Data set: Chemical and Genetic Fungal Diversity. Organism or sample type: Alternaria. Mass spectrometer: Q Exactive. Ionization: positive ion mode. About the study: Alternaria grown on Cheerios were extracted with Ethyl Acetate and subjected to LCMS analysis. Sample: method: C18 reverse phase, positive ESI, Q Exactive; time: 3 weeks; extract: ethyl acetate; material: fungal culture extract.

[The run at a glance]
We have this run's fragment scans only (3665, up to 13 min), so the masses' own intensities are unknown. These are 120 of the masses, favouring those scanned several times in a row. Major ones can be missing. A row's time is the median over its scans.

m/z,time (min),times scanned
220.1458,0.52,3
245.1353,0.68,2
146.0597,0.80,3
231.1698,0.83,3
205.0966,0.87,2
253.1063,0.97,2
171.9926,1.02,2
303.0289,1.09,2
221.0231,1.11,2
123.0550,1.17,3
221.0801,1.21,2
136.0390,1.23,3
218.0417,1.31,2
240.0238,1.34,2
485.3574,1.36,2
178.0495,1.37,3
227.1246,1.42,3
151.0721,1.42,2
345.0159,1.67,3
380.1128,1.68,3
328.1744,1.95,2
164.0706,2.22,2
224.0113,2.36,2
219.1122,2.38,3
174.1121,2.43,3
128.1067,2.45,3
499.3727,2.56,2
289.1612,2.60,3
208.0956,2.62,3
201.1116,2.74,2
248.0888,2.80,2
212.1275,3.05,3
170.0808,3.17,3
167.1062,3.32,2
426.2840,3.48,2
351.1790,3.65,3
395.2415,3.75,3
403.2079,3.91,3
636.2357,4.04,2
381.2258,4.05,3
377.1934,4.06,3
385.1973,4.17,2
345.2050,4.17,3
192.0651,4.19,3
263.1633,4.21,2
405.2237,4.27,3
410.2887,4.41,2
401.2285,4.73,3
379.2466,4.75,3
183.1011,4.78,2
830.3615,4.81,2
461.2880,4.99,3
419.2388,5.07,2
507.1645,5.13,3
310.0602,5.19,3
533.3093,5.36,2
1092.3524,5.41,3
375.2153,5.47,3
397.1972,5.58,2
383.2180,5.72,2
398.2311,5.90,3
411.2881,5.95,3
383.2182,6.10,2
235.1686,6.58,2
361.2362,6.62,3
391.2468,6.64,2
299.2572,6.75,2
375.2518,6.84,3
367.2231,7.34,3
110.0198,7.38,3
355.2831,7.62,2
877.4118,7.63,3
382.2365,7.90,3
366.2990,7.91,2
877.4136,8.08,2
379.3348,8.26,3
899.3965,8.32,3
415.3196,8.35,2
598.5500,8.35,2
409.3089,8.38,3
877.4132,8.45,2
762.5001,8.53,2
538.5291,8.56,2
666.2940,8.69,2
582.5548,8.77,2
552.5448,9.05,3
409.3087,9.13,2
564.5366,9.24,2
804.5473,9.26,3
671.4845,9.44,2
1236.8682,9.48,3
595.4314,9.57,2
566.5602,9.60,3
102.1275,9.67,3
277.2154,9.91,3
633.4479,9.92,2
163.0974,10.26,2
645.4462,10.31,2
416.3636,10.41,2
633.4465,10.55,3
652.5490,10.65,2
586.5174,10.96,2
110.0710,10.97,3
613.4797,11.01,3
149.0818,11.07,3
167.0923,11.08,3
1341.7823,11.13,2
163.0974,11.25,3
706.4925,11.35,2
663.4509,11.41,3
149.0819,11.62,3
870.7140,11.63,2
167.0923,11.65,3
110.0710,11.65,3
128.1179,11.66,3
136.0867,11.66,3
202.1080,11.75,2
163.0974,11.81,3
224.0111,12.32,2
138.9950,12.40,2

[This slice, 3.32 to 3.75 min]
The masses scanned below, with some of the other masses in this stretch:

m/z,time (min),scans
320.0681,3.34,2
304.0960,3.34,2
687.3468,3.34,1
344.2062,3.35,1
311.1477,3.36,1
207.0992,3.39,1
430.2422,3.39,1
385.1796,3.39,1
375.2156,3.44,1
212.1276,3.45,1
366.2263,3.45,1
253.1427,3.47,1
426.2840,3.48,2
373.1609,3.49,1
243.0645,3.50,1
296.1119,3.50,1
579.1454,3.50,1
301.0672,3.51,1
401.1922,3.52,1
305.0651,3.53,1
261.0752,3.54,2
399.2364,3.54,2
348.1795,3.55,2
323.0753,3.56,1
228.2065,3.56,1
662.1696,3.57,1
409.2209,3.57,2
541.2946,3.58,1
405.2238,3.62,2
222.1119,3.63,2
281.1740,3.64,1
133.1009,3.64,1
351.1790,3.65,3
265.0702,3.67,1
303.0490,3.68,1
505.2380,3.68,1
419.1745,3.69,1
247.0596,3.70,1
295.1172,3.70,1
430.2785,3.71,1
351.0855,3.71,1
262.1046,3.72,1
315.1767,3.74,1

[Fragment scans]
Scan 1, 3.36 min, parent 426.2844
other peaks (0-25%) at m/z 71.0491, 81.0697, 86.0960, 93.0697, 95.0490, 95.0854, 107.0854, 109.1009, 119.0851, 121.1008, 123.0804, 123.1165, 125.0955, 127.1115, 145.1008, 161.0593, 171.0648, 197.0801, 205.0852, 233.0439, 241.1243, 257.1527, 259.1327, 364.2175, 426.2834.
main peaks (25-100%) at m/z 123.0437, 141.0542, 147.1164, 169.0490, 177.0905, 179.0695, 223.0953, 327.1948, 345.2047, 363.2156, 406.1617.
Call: Likely formula C23H36O6 ([M+NH4]+, ion C23H40NO6+). Confidence 0.98.
Peak formulas, by exact mass: 426.2834 precursor | 363.2156 C21H31O5+ | 345.2047 C21H29O4+ | 327.1948 C21H27O3+ | 223.0953 C12H15O4+ | 205.0852 C12H13O3+ | 197.0801 C10H13O4+ | 179.0695 C10H11O3+ | 177.0905 C11H13O2+ | 171.0648 C8H11O4+ | 169.0490 C8H9O4+ | 161.0593 C10H9O2+ | 147.1164 C11H15+ | 145.1008 C11H13+ | 141.0542 C7H9O3+ | 127.1115 C8H15O+ | 125.0955 C8H13O+ | 123.1165 C9H15+ | 123.0804 C8H11O+ | 123.0437 C7H7O2+ | 119.0851 C9H11+ | 109.1009 C8H13+ | 107.0854 C8H11+ | 95.0854 C7H11+ | 95.0490 C6H7O+ | 93.0697 C7H9+ | 81.0697 C6H9+ | 71.0491 C4H7O+

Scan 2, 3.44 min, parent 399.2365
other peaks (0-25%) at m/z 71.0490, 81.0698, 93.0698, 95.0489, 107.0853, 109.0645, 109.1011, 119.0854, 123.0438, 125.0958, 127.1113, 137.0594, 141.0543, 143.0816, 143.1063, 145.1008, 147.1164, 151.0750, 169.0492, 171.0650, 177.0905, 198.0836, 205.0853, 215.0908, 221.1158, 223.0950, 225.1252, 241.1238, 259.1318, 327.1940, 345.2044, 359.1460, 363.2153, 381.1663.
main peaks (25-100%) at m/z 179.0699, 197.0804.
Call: Likely formula C21H34O7 ([M+H]+, ion C21H35O7+). Confidence 0.98.
Peak formulas, by exact mass: 363.2153 C21H31O5+ (loss of 2 H2O) | 345.2044 C21H29O4+ (loss of 3 H2O) | 327.1940 C21H27O3+ | 223.0950 C12H15O4+ (loss of C9H20O3) | 215.0908 C10H15O5+ (loss of C11H20O2) | 197.0804 C10H13O4+ | 179.0699 C10H11O3+ | 177.0905 C11H13O2+ | 169.0492 C8H9O4+ | 151.0750 C9H11O2+ | 143.1063 C8H15O2+ | 141.0543 C7H9O3+ | 137.0594 C8H9O2+ | 127.1113 C8H15O+ | 125.0958 C8H13O+ | 123.0438 C7H7O2+ | 109.1011 C8H13+ | 107.0853 C8H11+

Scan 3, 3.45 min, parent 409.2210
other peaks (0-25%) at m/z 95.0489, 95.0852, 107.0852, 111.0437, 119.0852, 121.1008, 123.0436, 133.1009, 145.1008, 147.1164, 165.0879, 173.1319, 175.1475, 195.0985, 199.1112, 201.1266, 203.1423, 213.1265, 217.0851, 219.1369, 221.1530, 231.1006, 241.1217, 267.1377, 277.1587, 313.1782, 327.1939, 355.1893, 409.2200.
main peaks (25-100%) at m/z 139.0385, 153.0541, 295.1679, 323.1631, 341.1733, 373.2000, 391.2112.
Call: Likely formula C22H32O7 ([M+H]+, ion C22H33O7+). Confidence 0.96. Likely class: Prenol lipids.
Peak formulas, by exact mass: 409.2200 precursor | 391.2112 C22H31O6+ (loss of H2O) | 373.2000 C22H29O5+ (loss of 2 H2O) | 355.1893 C22H27O4+ (loss of 3 H2O) | 341.1733 C21H25O4+ | 327.1939 C21H27O3+ | 323.1631 C21H23O3+ | 313.1782 C20H25O3+ | 295.1679 C20H23O2+ | 277.1587 C20H21O+ | 231.1006 C14H15O3+ (loss of C8H18O4) | 221.1530 C14H21O2+ (loss of C8H12O5) | 219.1369 C14H19O2+ (loss of C8H14O5) | 217.0851 C13H13O3+ (loss of C9H20O4) | 213.1265 C15H17O+ (loss of C7H16O6) | 203.1423 C14H19O+ | 201.1266 C14H17O+ | 199.1112 C14H15O+ | 175.1475 C13H19+ | 173.1319 C13H17+ | 153.0541 C8H9O3+ | 147.1164 C11H15+ | 145.1008 C11H13+ | 139.0385 C7H7O3+ | 133.1009 C10H13+ | 123.0436 C7H7O2+ | 119.0852 C9H11+ | 111.0437 C6H7O2+ | 107.0852 C8H11+ | 95.0852 C7H11+ | 95.0489 C6H7O+

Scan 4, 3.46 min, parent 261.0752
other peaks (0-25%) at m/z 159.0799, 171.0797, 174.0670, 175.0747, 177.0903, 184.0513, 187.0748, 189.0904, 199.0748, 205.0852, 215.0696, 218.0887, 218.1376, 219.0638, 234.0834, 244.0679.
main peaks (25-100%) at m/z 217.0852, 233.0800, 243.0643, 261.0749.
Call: Composition C14H13O5+; not identified further. Confidence 1.00.
Peak formulas, by exact mass: 261.0749 precursor | 243.0643 C14H11O4+ (loss of H2O) | 233.0800 C13H13O4+ (loss of CO) | 217.0852 C13H13O3+ (loss of CO2) | 215.0696 C13H11O3+ (loss of CH2O2) | 205.0852 C12H13O3+ (loss of C2O2) | 199.0748 C13H11O2+ (loss of CH2O3) | 189.0904 C12H13O2+ (loss of C2O3) | 187.0748 C12H11O2+ (loss of C2H2O3) | 177.0903 C11H13O2+ (loss of C3O3)

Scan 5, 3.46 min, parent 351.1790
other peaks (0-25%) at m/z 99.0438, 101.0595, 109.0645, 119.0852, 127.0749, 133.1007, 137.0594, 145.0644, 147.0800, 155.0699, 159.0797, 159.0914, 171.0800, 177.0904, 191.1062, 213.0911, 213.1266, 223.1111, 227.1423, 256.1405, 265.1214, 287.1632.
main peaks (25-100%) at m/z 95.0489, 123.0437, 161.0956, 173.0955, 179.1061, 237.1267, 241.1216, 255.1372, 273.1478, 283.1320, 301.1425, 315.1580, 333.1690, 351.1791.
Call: Likely formula C19H26O6 ([M+H]+, ion C19H27O6+). Confidence 0.87.
Peak formulas, by exact mass: 351.1791 precursor | 333.1690 C19H25O5+ (loss of H2O) | 315.1580 C19H23O4+ (loss of 2 H2O) | 301.1425 C18H21O4+ | 287.1632 C18H23O3+ (loss of CH2O2 + H2O) | 283.1320 C18H19O3+ | 273.1478 C17H21O3+ (loss of C2H6O3) | 265.1214 C18H17O2+ | 255.1372 C17H19O2+ | 241.1216 C16H17O2+ | 237.1267 C17H17O+ | 227.1423 C16H19O+ (loss of C3H8O5) | 223.1111 C16H15O+ | 213.1266 C15H17O+ (loss of C4H10O5) | 191.1062 C12H15O2+ (loss of C7H12O4) | 179.1061 C11H15O2+ (loss of C8H12O4) | 177.0904 C11H13O2+ (loss of C8H14O4) | 173.0955 C12H13O+ (loss of C7H14O5) | 171.0800 C12H11O+ (loss of C7H16O5) | 161.0956 C11H13O+ (loss of C8H14O5) | 159.0797 C11H11O+ (loss of C8H16O5) | 155.0699 C8H11O3+ (loss of C11H16O3) | 147.0800 C10H11O+ | 145.0644 C10H9O+ | 137.0594 C8H9O2+ | 133.1007 C10H13+ | 127.0749 C7H11O2+ | 123.0437 C7H7O2+ | 119.0852 C9H11+ | 109.0645 C7H9O+ | 101.0595 C5H9O2+ | 99.0438 C5H7O2+ | 95.0489 C6H7O+

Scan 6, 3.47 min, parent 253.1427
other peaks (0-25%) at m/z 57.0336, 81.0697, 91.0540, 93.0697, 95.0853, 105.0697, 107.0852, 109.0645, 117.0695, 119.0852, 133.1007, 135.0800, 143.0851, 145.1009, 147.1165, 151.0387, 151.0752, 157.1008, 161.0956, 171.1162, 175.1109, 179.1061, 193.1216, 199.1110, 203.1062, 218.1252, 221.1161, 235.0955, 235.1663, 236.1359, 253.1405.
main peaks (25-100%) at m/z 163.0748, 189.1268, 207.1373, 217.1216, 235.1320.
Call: Likely formula C14H20O4 ([M+H]+, ion C14H21O4+). Confidence 0.97.
Peak formulas, by exact mass: 253.1405 precursor | 235.1320 C14H19O3+ (loss of H2O) | 221.1161 C13H17O3+ (loss of CH4O) | 217.1216 C14H17O2+ (loss of 2 H2O) | 207.1373 C13H19O2+ (loss of CH2O2) | 203.1062 C13H15O2+ | 199.1110 C14H15O+ (loss of 3 H2O) | 193.1216 C12H17O2+ (loss of C2H4O2) | 189.1268 C13H17O+ (loss of CH2O2 + H2O) | 179.1061 C11H15O2+ (loss of C3H6O2) | 175.1109 C12H15O+ (loss of C2H6O3) | 171.1162 C13H15+ | 163.0748 C10H11O2+ (loss of C4H10O2) | 161.0956 C11H13O+ (loss of C3H8O3) | 157.1008 C12H13+ | 151.0752 C9H11O2+ (loss of C5H10O2) | 151.0387 C8H7O3+ (loss of C6H14O) | 147.1165 C11H15+ (loss of C3H6O4) | 145.1009 C11H13+ (loss of C3H8O4) | 143.0851 C11H11+ | 135.0800 C9H11O+ (loss of C5H10O3) | 133.1007 C10H13+ (loss of C4H8O4) | 119.0852 C9H11+ (loss of C5H10O4) | 117.0695 C9H9+ (loss of C5H12O4) | 109.0645 C7H9O+ (loss of C7H12O3) | 107.0852 C8H11+ (loss of C6H10O4) | 105.0697 C8H9+ (loss of C6H12O4) | 95.0853 C7H11+ (loss of C7H10O4) | 93.0697 C7H9+ (loss of C7H12O4) | 91.0540 C7H7+ (loss of C7H14O4) | 81.0697 C6H9+ (loss of C8H12O4) | 57.0336 C3H5O+ (loss of C11H16O3)

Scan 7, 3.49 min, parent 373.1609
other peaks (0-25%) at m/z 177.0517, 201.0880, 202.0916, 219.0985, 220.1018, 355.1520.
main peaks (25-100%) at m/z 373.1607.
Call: Likely formula C19H26O6 ([M+Na]+, ion C19H26NaO6+). Confidence 0.93.
Peak formulas, by exact mass: 373.1607 precursor | 219.0985 C11H16NaO3+ (loss of C8H10O3) | 201.0880 C11H14NaO2+ (loss of C8H12O4) | 177.0517 C8H10NaO3+ (loss of C11H16O3)
Structure candidates for C19H26O6 [M+Na]+, most likely first: CC1=CC(O)C2C(=O)OC(C)CC=CC(=O)C(O)C(O)CC=CC2C1 (13%) | CC(O)(C=CC1CC=CC(=O)O1)C(O)CC(O)C=CC=CC=CCO (3%) | something else (84%)

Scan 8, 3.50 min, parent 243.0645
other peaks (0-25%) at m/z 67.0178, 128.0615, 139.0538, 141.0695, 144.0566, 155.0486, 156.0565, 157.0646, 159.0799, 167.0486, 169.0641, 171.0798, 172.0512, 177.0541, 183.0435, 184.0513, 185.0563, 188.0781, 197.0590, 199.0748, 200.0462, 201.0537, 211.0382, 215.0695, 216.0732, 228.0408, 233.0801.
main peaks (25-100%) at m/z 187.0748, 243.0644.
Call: Composition C14H11O4+; not identified further. Confidence 1.00.
Peak formulas, by exact mass: 243.0644 precursor | 215.0695 C13H11O3+ (loss of CO) | 199.0748 C13H11O2+ (loss of CO2) | 187.0748 C12H11O2+ (loss of C2O2) | 184.0513 C12H8O2+• | 183.0435 C12H7O2+ (loss of C2H4O2) | 171.0798 C12H11O+ (loss of C2O3) | 167.0486 C12H7O+ (loss of C2H4O3) | 159.0799 C11H11O+ (loss of C3O3) | 155.0486 C11H7O+ (loss of C3H4O3)

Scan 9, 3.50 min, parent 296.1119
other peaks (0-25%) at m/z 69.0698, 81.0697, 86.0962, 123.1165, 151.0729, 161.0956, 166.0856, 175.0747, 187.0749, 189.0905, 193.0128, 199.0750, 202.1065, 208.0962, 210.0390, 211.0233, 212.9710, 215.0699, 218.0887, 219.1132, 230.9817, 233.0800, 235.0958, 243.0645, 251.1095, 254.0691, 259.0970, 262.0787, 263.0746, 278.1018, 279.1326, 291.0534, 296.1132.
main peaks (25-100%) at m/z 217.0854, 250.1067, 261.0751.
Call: Composition C14H18NO6+; not identified further. Confidence 1.00.
Peak formulas, by exact mass: 296.1132 precursor | 278.1018 C14H16NO5+ (loss of H2O) | 261.0751 C14H13O5+ (loss of H2O + NH3) | 250.1067 C13H16NO4+ (loss of CH2O2) | 243.0645 C14H11O4+ (loss of 2 H2O + NH3) | 235.0958 C13H15O4+ (loss of CH3NO2) | 233.0800 C13H13O4+ (loss of CH5NO2) | 217.0854 C13H13O3+ (loss of CH5NO3) | 215.0699 C13H11O3+ | 211.0233 C9H7O6+ (loss of C5H11N) | 208.0962 C11H14NO3+ (loss of C3H4O3) | 193.0128 C9H5O5+ (loss of C5H13NO) | 189.0905 C12H13O2+ (loss of C2H5NO4) | 175.0747 C11H11O2+ (loss of C3H7NO4) | 123.1165 C9H15+ (loss of C5H3NO6) | 81.0697 C6H9+

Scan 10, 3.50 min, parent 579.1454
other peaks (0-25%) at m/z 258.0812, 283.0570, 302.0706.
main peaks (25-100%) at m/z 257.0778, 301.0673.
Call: Composition C28H28NaO12+; not identified further. Confidence 0.97.
Peak formulas, by exact mass: 301.0673 C14H14NaO6+ | 283.0570 C14H12NaO5+ | 257.0778 C13H14NaO4+

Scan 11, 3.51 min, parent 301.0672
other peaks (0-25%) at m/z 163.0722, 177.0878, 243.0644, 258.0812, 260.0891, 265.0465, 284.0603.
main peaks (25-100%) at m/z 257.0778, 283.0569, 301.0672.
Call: Likely formula C14H14O6 ([M+Na]+, ion C14H14NaO6+). Confidence 0.97.
Peak formulas, by exact mass: 301.0672 precursor | 283.0569 C14H12NaO5+ (loss of H2O) | 257.0778 C13H14NaO4+ (loss of CO2)
Structure candidates for C14H14O6 [M+Na]+, most likely first: Alternarienonic acid, COc1cc(O)c(C(=O)O)c(C2=C(C)CC(O)C2=O)c1 (12%) | COc1cc(O)c2c(c1)C(C(=O)O)=C(C)CC(O)C2=O (3%) | something else (85%)

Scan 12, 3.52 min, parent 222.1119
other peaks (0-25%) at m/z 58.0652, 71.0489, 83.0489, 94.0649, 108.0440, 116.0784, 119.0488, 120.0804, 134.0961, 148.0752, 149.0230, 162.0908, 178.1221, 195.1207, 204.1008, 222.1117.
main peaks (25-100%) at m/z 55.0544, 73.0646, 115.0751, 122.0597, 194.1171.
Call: Composition C12H16NO3+; not identified further. Confidence 0.99.
Peak formulas, by exact mass: 222.1117 precursor | 194.1171 C11H16NO2+ (loss of CO) | 178.1221 C11H16NO+ (loss of CO2) | 162.0908 C10H12NO+ (loss of C2H4O2) | 148.0752 C9H10NO+ (loss of C3H6O2) | 134.0961 C9H12N+ (loss of C3H4O3) | 122.0597 C7H8NO+ (loss of C5H8O2) | 120.0804 C8H10N+ (loss of C4H6O3) | 115.0751 C6H11O2+ (loss of C6H5NO) | 94.0649 C6H8N+ (loss of C6H8O3) | 83.0489 C5H7O+ (loss of C7H9NO2) | 73.0646 C4H9O+ (loss of C8H7NO2) | 55.0544 C4H7+ (loss of C8H9NO3)

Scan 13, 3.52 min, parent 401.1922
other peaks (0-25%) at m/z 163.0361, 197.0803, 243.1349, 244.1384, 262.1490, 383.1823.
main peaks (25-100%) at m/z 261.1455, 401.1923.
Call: Likely formula C21H30O6 ([M+Na]+, ion C21H30NaO6+). Confidence 0.99.
Peak formulas, by exact mass: 401.1923 precursor | 383.1823 C21H28NaO5+ (loss of H2O) | 261.1455 C14H22NaO3+ (loss of C7H8O3) | 243.1349 C14H20NaO2+ (loss of C7H10O4) | 163.0361 C7H8NaO3+

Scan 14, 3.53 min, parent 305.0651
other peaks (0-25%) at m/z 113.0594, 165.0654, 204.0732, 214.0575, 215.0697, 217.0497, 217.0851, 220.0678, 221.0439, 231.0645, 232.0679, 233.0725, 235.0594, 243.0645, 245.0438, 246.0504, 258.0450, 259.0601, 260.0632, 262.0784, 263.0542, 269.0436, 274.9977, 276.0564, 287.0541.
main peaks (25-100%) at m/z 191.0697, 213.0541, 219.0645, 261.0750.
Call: Composition C15H13O7+; not identified further. Confidence 1.00.
Peak formulas, by exact mass: 287.0541 C15H11O6+ (loss of H2O) | 269.0436 C15H9O5+ (loss of 2 H2O) | 263.0542 C13H11O6+ (loss of C2H2O) | 261.0750 C14H13O5+ (loss of CO2) | 259.0601 C14H11O5+ (loss of CH2O2) | 245.0438 C13H9O5+ (loss of C2H4O2) | 243.0645 C14H11O4+ (loss of CH2O3) | 235.0594 C12H11O5+ (loss of C3H2O2) | 231.0645 C13H11O4+ (loss of C2H2O3) | 221.0439 C11H9O5+ (loss of C4H4O2) | 219.0645 C12H11O4+ (loss of C3H2O3) | 217.0851 C13H13O3+ (loss of C2O4) | 215.0697 C13H11O3+ (loss of C2H2O4) | 213.0541 C13H9O3+ (loss of C2H4O4) | 191.0697 C11H11O3+ (loss of C4H2O4)

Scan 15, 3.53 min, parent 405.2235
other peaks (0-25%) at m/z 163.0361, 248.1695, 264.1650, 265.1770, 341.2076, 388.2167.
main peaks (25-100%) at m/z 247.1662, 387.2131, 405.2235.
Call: Likely formula C21H34O6 ([M+Na]+, ion C21H34NaO6+). Confidence 0.95. Likely class: Prenol lipids.
Peak formulas, by exact mass: 405.2235 precursor | 387.2131 C21H32NaO5+ (loss of H2O) | 265.1770 C14H26NaO3+ (loss of C7H8O3) | 247.1662 C14H24NaO2+ (loss of C7H10O4)

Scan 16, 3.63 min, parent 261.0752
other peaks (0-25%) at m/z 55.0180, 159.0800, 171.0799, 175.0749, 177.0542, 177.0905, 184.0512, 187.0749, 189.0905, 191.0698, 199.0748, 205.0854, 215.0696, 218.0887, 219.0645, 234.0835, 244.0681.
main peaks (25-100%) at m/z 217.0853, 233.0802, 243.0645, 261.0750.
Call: Composition C14H13O5+; not identified further. Confidence 1.00.
Peak formulas, by exact mass: 261.0750 precursor | 243.0645 C14H11O4+ (loss of H2O) | 233.0802 C13H13O4+ (loss of CO) | 219.0645 C12H11O4+ (loss of C2H2O) | 217.0853 C13H13O3+ (loss of CO2) | 215.0696 C13H11O3+ (loss of CH2O2) | 205.0854 C12H13O3+ (loss of C2O2) | 199.0748 C13H11O2+ (loss of CH2O3) | 191.0698 C11H11O3+ (loss of C3H2O2) | 189.0905 C12H13O2+ (loss of C2O3) | 187.0749 C12H11O2+ (loss of C2H2O3) | 177.0905 C11H13O2+ (loss of C3O3)

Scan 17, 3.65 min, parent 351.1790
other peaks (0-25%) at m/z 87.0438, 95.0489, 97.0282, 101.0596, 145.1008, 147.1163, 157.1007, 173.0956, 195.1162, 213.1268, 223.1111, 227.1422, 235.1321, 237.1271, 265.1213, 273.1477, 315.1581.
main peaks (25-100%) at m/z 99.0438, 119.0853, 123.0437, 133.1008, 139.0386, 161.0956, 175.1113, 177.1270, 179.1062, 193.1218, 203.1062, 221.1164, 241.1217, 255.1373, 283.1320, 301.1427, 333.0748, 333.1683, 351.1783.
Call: Composition C19H27O6+; not identified further. Confidence 0.99.
Peak formulas, by exact mass: 351.1783 precursor | 333.1683 C19H25O5+ (loss of H2O) | 315.1581 C19H23O4+ (loss of 2 H2O) | 301.1427 C18H21O4+ | 283.1320 C18H19O3+ | 273.1477 C17H21O3+ (loss of C2H6O3) | 265.1213 C18H17O2+ | 255.1373 C17H19O2+ | 241.1217 C16H17O2+ | 237.1271 C17H17O+ | 235.1321 C14H19O3+ (loss of C5H8O3) | 227.1422 C16H19O+ (loss of C3H8O5) | 223.1111 C16H15O+ | 221.1164 C13H17O3+ (loss of C6H10O3) | 213.1268 C15H17O+ (loss of C4H10O5) | 203.1062 C13H15O2+ (loss of C6H12O4) | 193.1218 C12H17O2+ (loss of C7H10O4) | 179.1062 C11H15O2+ (loss of C8H12O4) | 177.1270 C12H17O+ (loss of C7H10O5) | 175.1113 C12H15O+ (loss of C7H12O5) | 173.0956 C12H13O+ (loss of C7H14O5) | 161.0956 C11H13O+ (loss of C8H14O5) | 157.1007 C12H13+ (loss of C7H14O6) | 147.1163 C11H15+ | 145.1008 C11H13+ | 139.0386 C7H7O3+ | 133.1008 C10H13+ | 123.0437 C7H7O2+ | 119.0853 C9H11+ | 101.0596 C5H9O2+ | 99.0438 C5H7O2+ | 97.0282 C5H5O2+ | 95.0489 C6H7O+ | 87.0438 C4H7O2+

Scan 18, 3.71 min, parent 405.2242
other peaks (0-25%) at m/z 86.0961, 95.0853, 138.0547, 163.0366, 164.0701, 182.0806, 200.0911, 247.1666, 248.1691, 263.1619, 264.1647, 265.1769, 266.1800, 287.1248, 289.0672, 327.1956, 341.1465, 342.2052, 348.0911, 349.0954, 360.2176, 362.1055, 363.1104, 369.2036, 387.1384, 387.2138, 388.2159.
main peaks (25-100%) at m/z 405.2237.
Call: Likely formula C21H34O6 ([M+Na]+, ion C21H34NaO6+). Confidence 0.95. Likely class: Prenol lipids.
Peak formulas, by exact mass: 405.2237 precursor | 387.2138 C21H32NaO5+ (loss of H2O) | 265.1769 C14H26NaO3+ (loss of C7H8O3) | 263.1619 C14H24NaO3+ (loss of C7H10O3) | 247.1666 C14H24NaO2+ (loss of C7H10O4) | 163.0366 C7H8NaO3+
Structure candidates for C21H34O6 [M+Na]+, most likely first: BCA 6, CC(CCC(O)C(C)(C)O)C1=CCC(C)(O)C1CC1=C(O)C(O)CCC1=O (6%) | Bicycloalternarene B, CC(=CCCC(C)(O)C1CC2=C(CCC(O)C2=O)O1)CCC(O)C(C)(C)O (4%) | Bicycloalternarene A, CC(C)=CCCC(C)(O)C(O)CCC(C)(O)C1CC2=C(CCC(O)C2=O)O1 (4%) | something else (86%)

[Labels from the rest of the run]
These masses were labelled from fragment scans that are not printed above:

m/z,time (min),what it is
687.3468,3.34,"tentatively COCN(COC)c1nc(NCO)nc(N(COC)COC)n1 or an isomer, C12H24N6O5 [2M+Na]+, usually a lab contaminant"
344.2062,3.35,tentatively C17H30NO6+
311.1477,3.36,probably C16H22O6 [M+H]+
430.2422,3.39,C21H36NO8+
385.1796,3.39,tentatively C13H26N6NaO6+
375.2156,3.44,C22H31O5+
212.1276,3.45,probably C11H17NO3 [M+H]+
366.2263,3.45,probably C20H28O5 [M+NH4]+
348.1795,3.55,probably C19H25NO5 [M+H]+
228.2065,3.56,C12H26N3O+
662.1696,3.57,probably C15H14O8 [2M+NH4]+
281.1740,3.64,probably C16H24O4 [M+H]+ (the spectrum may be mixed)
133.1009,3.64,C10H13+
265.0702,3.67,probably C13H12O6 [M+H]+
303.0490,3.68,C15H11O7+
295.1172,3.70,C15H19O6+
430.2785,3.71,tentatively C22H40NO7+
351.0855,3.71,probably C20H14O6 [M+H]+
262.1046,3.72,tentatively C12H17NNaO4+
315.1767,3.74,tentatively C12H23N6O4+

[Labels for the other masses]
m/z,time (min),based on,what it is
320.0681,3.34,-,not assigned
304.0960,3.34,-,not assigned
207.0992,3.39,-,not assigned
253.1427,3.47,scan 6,probably C14H20O4 [M+H]+
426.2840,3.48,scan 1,probably C23H36O6 [M+NH4]+
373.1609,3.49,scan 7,probably C19H26O6 [M+Na]+
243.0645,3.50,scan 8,C14H11O4+
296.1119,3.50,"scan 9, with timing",probably [M+NH4]+ of the molecule that gives 301.0672 (C14H14O6)
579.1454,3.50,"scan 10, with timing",probably [2M+Na]+ of the molecule that gives 301.0672 (C14H14O6)
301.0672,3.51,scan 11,probably C14H14O6 [M+Na]+
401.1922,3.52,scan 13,probably C21H30O6 [M+Na]+
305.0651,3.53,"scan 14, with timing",probably [M+H-H2O]+ of the molecule that gives 662.1696 (C15H14O8)
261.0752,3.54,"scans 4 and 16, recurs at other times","C14H13O5+ (perhaps background, or a peak's tail)"
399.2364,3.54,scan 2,probably C21H34O7 [M+H]+
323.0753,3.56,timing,probably [M+H]+ of the molecule that gives 662.1696 (C15H14O8)
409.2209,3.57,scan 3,probably C22H32O7 [M+H]+
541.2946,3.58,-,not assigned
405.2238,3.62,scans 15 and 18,probably C21H34O6 [M+Na]+
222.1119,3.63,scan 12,C12H16NO3+
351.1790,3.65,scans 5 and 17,probably C19H26O6 [M+H]+
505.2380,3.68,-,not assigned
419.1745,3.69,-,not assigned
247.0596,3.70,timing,probably [M+H-H2O]+ of the molecule that gives 265.0702 (C13H12O6)

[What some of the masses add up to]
- At 3.51 min, 3 masses probably come from one molecule, C14H14O6: 301.0672 [M+Na]+, 296.1119 [M+NH4]+ and 579.1454 [2M+Na]+.
- At 3.57 min, 3 masses probably come from one molecule, C15H14O8: 662.1696 [2M+NH4]+, 323.0753 [M+H]+ and 305.0651 [M+H-H2O]+.
- At 3.67 min, 2 masses probably come from one molecule, C13H12O6: 265.0702 [M+H]+ and 247.0596 [M+H-H2O]+.